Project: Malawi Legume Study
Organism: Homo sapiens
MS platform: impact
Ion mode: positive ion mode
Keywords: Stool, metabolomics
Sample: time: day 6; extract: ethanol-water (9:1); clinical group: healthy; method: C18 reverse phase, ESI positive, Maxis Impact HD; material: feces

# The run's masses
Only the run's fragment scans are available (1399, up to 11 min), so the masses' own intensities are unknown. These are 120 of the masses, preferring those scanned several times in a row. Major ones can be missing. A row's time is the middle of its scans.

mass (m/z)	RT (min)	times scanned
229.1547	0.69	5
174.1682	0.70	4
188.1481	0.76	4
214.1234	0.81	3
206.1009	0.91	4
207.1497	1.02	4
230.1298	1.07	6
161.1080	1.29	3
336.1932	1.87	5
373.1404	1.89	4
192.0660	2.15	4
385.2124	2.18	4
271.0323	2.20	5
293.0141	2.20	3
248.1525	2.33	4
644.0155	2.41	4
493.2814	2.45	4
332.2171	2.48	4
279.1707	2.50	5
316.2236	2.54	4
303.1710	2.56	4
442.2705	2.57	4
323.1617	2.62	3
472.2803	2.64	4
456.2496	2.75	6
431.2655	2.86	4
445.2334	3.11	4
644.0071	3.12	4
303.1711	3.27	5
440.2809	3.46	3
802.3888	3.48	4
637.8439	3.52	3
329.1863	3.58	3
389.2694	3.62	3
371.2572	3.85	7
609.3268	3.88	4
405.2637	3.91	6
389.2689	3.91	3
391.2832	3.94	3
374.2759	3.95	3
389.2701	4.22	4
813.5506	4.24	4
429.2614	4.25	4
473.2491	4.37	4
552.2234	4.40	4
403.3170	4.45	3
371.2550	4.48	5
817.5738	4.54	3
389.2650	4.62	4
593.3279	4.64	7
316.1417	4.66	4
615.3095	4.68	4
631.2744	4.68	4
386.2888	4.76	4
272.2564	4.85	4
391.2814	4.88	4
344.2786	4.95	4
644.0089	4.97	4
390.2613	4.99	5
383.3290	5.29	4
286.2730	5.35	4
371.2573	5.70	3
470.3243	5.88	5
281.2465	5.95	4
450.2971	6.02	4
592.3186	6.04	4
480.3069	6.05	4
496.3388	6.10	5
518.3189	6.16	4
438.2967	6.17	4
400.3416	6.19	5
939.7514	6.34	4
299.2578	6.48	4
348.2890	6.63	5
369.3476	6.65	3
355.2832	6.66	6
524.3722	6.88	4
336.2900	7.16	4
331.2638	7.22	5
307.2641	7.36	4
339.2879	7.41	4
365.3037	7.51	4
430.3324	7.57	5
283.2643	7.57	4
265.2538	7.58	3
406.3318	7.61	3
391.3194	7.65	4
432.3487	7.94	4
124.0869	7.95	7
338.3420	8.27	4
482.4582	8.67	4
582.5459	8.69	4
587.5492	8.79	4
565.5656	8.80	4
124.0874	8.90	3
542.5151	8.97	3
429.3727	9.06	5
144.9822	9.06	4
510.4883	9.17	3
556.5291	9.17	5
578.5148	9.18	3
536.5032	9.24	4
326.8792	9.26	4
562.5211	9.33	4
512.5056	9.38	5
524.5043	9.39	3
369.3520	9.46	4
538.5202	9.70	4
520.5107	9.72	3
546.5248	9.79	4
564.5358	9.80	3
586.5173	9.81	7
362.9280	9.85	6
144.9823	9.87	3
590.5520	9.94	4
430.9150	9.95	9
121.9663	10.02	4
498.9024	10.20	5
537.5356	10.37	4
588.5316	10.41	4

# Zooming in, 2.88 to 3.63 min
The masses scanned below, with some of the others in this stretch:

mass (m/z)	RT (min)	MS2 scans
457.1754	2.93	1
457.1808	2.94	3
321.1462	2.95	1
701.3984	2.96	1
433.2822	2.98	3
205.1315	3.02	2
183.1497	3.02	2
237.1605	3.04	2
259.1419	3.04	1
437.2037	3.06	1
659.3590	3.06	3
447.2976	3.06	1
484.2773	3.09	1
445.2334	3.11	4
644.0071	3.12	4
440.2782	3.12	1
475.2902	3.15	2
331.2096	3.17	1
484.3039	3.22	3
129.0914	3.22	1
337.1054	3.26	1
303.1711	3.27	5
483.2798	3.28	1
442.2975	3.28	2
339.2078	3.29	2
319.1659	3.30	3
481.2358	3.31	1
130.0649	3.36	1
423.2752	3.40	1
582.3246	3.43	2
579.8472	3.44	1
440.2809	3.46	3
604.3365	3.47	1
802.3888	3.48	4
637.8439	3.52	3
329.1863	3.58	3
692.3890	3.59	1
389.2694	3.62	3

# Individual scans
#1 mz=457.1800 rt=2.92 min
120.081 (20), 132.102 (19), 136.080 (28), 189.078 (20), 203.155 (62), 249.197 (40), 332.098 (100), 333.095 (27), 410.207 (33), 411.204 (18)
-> Low-mass fragments fit 120.081 C8H10N+. Often a marker: 120.081 (phenylalanine immonium); isomers are possible. No formula scored well. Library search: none.

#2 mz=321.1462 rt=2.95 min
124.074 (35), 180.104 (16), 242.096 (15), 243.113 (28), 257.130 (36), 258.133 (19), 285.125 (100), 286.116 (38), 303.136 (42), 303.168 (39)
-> Tentative composition C16H21N2O5+. A better scan would help confirm this.

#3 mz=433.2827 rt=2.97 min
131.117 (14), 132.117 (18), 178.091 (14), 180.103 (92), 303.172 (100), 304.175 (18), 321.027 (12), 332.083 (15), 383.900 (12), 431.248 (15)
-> No formula scored well. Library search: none.

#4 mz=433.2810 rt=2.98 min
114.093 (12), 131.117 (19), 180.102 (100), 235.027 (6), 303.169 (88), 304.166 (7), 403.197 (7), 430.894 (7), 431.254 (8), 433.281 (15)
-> Tentative composition C23H37N4O4+. (p = 0.53).
Fragment ions: 433.281 = C23H37N4O4+ precursor; 303.169 = C17H23N2O3+; 180.102 = C10H14NO2+; 131.117 = C6H15N2O+

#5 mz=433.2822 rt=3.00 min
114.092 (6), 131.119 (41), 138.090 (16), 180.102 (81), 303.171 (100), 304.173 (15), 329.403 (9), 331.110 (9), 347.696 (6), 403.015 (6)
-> Low-mass fragments fit 131.119 C6H15N2O+, 114.092 C6H12NO+. No formula scored well. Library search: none.

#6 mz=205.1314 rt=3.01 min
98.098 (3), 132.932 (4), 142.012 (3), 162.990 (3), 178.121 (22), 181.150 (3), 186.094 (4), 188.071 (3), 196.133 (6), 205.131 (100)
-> Ion formula C10H18N2NaO+; adduct and structure open. A better scan would help confirm this.

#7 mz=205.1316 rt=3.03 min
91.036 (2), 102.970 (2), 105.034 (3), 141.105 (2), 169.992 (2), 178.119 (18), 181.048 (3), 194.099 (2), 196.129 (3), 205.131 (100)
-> Ion formula C10H18N2NaO+; adduct and structure open. A better scan would help confirm this. (p = 0.92).
Fragment ions: 205.131 = C10H18N2NaO+ precursor; 178.119 = C9H17NNaO+; 105.034 = C7H5O+

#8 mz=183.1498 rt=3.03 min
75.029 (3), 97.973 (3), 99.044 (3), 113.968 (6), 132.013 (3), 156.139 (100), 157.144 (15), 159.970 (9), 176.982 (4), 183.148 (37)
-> Ion C10H19N2O+, likely [M+H]+ of C10H18N2O; structure open. A better scan would help confirm this. (p = 0.82).
Fragment ions: 183.148 = C10H19N2O+ precursor; 156.139 = C9H18NO+

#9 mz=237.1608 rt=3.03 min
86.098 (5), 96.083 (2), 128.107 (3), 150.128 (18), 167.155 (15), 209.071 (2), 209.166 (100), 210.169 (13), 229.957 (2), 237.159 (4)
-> Tentative composition C13H21N2O2+. A better scan would help confirm this. (p = 0.73).
Fragment ions: 237.159 = C13H21N2O2+ precursor; 209.166 = C12H21N2O+; 167.155 = C10H19N2+; 150.128 = C10H16N+

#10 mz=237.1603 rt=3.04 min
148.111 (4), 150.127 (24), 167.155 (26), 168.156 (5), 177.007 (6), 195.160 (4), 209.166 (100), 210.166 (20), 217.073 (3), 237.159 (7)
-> Tentative composition C13H21N2O2+. A better scan would help confirm this. (p = 0.74).
Fragment ions: 237.159 = C13H21N2O2+ precursor; 209.166 = C12H21N2O+; 167.155 = C10H19N2+; 150.127 = C10H16N+; 148.111 = C10H14N+

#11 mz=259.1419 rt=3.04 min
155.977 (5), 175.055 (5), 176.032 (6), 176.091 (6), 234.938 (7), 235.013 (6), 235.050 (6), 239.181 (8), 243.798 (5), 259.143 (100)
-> Tentative composition C13H20N2NaO2+. This ion alone may not settle the call.

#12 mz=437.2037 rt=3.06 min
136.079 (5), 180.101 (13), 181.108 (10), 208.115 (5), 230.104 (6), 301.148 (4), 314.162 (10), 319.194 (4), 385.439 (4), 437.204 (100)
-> Tentative composition C23H30N2NaO5+. A better scan would help confirm this. (p = 0.77).
Fragment ions: 437.204 = C23H30N2NaO5+ precursor; 181.108 = C7H17O5+; 180.101 = C10H14NO2+

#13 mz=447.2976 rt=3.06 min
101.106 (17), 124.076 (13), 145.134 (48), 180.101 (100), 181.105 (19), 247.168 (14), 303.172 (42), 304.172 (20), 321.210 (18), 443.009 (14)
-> Low-mass fragments fit 145.134 C7H17N2O+, 101.106 C5H13N2+. No formula scored well. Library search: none.

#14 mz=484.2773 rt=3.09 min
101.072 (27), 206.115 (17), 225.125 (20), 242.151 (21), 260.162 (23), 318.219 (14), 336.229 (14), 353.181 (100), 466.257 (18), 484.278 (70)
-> Tentative composition C27H38N3O5+. A better scan would help confirm this.

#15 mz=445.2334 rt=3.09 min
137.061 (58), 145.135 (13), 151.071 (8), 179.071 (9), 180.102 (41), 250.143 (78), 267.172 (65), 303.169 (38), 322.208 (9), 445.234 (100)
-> Ion C24H33N2O6+, likely [M+H]+ of C24H32N2O6; structure open. (p = 0.77).
Fragment ions: 303.169 = C17H23N2O3+; 250.143 = C14H20NO3+; 180.102 = C10H14NO2+; 179.071 = C10H11O3+; 151.071 = C4H11N2O4+; 137.061 = C8H9O2+
Chance of each structure for C24H32N2O6 [M+H]+: JBIR-94, COc1cc(CCC(=O)NCCCCNC(=O)CCc2ccc(O)c(OC)c2)ccc1O 0.39; COc1ccc(CC(=O)NCCCCNC(=O)Cc2ccc(OC)c(OC)c2)cc1OC 0.04; not listed 0.57

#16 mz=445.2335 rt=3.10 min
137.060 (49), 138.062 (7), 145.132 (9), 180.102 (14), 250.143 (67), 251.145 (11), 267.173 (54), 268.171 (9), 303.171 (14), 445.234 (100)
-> Tentatively JBIR-94, COc1cc(CCC(=O)NCCCCNC(=O)CCc2ccc(O)c(OC)c2)ccc1O (C24H32N2O6, [M+H]+). (p = 0.63).
Fragment ions: 445.234 = C24H33N2O6+ precursor; 303.171 = C17H23N2O3+; 268.171 = C18H22NO+; 267.173 = C19H23O+; 250.143 = C14H20NO3+; 180.102 = C10H14NO2+; 137.060 = C8H9O2+
Chance of each structure for C24H32N2O6 [M+H]+: JBIR-94, COc1cc(CCC(=O)NCCCCNC(=O)CCc2ccc(O)c(OC)c2)ccc1O 0.63; not listed 0.37

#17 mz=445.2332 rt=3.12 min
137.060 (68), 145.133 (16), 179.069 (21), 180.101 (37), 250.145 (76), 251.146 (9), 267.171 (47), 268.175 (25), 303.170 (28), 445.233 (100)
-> Tentative composition C24H33N2O6+. (p = 0.76).
Fragment ions: 445.233 = C24H33N2O6+ precursor; 303.170 = C17H23N2O3+; 268.175 = C11H26NO6+; 267.171 = C14H23N2O3+; 250.145 = C14H20NO3+; 180.101 = C10H14NO2+; 179.069 = C10H11O3+; 145.133 = C7H17N2O+; 137.060 = C8H9O2+
Chance of each structure for C24H32N2O6 [M+H]+: JBIR-94, COc1cc(CCC(=O)NCCCCNC(=O)CCc2ccc(O)c(OC)c2)ccc1O 0.39; not listed 0.61

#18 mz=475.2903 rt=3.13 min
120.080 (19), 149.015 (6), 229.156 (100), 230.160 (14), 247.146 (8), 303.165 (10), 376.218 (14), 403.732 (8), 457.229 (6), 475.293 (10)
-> Tentative composition C25H39N4O5+. A better scan would help confirm this. (p = 0.78).
Fragment ions: 475.293 = C25H39N4O5+ precursor; 303.165 = C12H23N4O5+; 247.146 = C19H19+; 229.156 = C11H21N2O3+; 120.080 = C8H10N+

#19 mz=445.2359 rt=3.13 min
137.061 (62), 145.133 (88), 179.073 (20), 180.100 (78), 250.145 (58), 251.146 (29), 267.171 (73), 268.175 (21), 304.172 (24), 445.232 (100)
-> Tentative composition C24H33N2O6+. A better scan would help confirm this. (p = 0.75).
Fragment ions: 445.232 = C24H33N2O6+ precursor; 267.171 = C14H23N2O3+; 180.100 = C10H14NO2+; 145.133 = C7H17N2O+
Chance of each structure for C24H32N2O6 [M+H]+: JBIR-94, COc1cc(CCC(=O)NCCCCNC(=O)CCc2ccc(O)c(OC)c2)ccc1O 0.25; not listed 0.75

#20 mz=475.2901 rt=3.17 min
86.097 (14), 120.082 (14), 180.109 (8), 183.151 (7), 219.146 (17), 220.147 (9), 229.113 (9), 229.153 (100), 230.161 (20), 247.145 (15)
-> Tentative composition C25H39N4O5+. (p = 0.51).
Fragment ions: 247.145 = C14H19N2O2+; 229.153 = C11H21N2O3+; 86.097 = C5H12N+

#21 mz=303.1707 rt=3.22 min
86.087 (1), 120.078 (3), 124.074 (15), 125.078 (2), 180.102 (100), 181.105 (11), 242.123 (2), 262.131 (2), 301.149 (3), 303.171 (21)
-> Ion C17H23N2O3+, likely [M+H]+ of C17H22N2O3; structure open. A better scan would help confirm this. (p = 0.86).
Fragment ions: 303.171 = C17H23N2O3+ precursor; 180.102 = C10H14NO2+; 124.074 = C7H10NO+

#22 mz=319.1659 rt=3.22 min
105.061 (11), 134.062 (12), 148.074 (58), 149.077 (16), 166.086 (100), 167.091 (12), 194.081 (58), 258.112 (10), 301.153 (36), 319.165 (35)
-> Ion C17H23N2O4+, likely [M+H]+ of C17H22N2O4; structure open. (p = 0.89).
Fragment ions: 319.165 = C17H23N2O4+ precursor; 301.153 = C17H21N2O3+; 258.112 = C15H16NO3+; 194.081 = C10H12NO3+; 166.086 = C9H12NO2+

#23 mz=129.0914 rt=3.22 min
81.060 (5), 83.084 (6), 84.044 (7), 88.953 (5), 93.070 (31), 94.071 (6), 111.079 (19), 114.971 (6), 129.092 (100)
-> Ion C7H13O2+, likely [M+H]+ of C7H12O2; structure open. (p = 0.90).
Fragment ions: 129.092 = C7H13O2+ precursor; 111.079 = C7H11O+; 93.070 = C7H9+

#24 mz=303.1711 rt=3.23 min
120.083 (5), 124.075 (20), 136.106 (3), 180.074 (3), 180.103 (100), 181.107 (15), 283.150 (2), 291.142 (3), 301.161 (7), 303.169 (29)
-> Ion C17H23N2O3+, likely [M+H]+ of C17H22N2O3; structure open. A better scan would help confirm this. (p = 0.86).
Fragment ions: 303.169 = C17H23N2O3+ precursor; 180.103 = C10H14NO2+; 124.075 = C7H10NO+

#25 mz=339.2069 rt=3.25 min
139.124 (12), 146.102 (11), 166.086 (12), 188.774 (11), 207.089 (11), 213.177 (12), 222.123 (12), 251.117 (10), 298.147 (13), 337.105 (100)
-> Tentative composition C21H27N2O2+. Much of the strong signal is not assigned to this ion.

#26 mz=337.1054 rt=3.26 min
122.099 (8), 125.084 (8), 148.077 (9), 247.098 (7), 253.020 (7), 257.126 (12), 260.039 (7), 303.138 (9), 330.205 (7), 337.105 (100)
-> Ion formula C18H18NaO5+; adduct and structure open. This ion alone may not settle the call.

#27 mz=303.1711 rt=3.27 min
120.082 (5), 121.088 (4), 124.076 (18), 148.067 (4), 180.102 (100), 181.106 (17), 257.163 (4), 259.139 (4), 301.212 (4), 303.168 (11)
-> Tentative composition C17H23N2O3+. (p = 0.53).
Fragment ions: 303.168 = C17H23N2O3+ precursor; 257.163 = C16H21N2O+; 180.102 = C10H14NO2+; 124.076 = C7H10NO+; 120.082 = C8H10N+

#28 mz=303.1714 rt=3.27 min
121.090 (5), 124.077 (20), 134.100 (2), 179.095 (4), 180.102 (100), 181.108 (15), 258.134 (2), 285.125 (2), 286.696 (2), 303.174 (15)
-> Ion C17H23N2O3+, likely [M+H]+ of C17H22N2O3; structure open. A better scan would help confirm this. (p = 0.86).
Fragment ions: 180.102 = C10H14NO2+

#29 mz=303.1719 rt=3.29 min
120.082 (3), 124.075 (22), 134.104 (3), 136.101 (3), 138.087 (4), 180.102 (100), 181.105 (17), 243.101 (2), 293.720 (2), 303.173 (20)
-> Ion C17H23N2O3+, likely [M+H]+ of C17H22N2O3; structure open. A better scan would help confirm this. (p = 0.85).
Fragment ions: 303.173 = C17H23N2O3+ precursor; 180.102 = C10H14NO2+; 124.075 = C7H10NO+

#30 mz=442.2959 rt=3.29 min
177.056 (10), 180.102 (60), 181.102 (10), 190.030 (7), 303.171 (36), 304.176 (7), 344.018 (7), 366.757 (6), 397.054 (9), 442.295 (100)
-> Tentative composition C27H40NO4+. (p = 0.56).
Fragment ions: 442.295 = C27H40NO4+ precursor; 181.102 = C14H13+; 180.102 = C10H14NO2+

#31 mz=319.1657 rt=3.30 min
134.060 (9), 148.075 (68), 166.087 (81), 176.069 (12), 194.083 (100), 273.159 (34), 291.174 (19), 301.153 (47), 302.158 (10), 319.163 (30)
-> Ion C17H23N2O4+, likely [M+H]+ of C17H22N2O4; structure open. (p = 0.92).
Fragment ions: 319.163 = C17H23N2O4+ precursor; 301.153 = C17H21N2O3+; 273.159 = C16H21N2O2+; 166.087 = C9H12NO2+; 148.075 = C9H10NO+; 134.060 = C8H8NO+

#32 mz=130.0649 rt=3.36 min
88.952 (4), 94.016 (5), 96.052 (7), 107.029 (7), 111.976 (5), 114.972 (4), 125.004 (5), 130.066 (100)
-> Tentative composition C9H8N+. A better scan would help confirm this.

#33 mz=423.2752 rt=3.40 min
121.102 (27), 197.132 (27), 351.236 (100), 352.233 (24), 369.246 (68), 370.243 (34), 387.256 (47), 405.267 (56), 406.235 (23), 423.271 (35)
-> Low-mass fragments fit 121.102 C9H13+. No formula scored well. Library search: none.

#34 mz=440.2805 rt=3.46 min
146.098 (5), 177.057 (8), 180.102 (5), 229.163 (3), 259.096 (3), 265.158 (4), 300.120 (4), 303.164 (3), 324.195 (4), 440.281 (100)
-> No formula scored well. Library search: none.

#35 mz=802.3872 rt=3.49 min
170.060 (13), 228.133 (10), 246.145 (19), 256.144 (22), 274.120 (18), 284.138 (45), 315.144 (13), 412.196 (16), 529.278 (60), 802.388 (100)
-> Ion C40H52N9O9+, likely [M+H]+ of C40H51N9O9; structure open. (p = 0.94). Likely class: Carboxylic acids and derivatives.
Fragment ions: 802.388 = C40H52N9O9+ precursor; 256.144 = C15H18N3O+; 170.060 = C11H8NO+

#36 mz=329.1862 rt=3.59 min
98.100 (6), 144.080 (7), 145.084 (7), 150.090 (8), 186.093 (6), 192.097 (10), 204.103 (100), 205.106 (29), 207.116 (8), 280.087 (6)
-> Ion C19H25N2O3+, likely [M+H]+ of C19H24N2O3; structure open.

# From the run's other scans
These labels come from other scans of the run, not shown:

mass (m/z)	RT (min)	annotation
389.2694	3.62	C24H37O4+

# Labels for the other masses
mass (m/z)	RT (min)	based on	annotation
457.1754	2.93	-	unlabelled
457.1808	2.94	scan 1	unlabelled
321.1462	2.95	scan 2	tentatively C16H21N2O5+
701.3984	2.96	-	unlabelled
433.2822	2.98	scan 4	tentatively C23H37N4O4+
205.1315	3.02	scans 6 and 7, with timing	probably [M+Na]+ of the molecule that gives 183.1497 (C10H18N2O)
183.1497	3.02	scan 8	probably C10H18N2O [M+H]+
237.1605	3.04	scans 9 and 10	tentatively C13H21N2O2+
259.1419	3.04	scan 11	tentatively C13H20N2NaO2+
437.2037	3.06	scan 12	tentatively C23H30N2NaO5+
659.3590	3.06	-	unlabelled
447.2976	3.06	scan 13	unlabelled
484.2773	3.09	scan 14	tentatively C27H38N3O5+
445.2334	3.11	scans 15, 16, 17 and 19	tentatively JBIR-94, C24H32N2O6 [M+H]+
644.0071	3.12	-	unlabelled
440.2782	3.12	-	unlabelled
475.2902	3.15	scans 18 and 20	tentatively C25H39N4O5+
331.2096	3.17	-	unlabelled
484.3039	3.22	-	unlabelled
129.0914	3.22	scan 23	probably C7H12O2 [M+H]+
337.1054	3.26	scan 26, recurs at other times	probably C18H18NaO5+ (perhaps background, or a peak's tail)
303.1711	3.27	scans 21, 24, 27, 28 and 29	probably C17H22N2O3 [M+H]+
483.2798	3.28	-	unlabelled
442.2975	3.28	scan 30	tentatively C27H40NO4+
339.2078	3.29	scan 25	tentatively C21H27N2O2+ (the spectrum may be mixed)
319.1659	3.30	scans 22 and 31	probably C17H22N2O4 [M+H]+
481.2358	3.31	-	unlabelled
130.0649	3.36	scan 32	tentatively C9H8N+
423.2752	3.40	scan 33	unlabelled
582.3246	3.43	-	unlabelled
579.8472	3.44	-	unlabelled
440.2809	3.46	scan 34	unlabelled
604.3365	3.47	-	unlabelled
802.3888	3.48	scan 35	probably C40H51N9O9 [M+H]+
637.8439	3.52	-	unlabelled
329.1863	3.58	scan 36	probably C19H24N2O3 [M+H]+
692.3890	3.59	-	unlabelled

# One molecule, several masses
- At 3.02 min, 2 masses probably come from one molecule, C10H18N2O: 183.1497 [M+H]+ and 205.1315 [M+Na]+.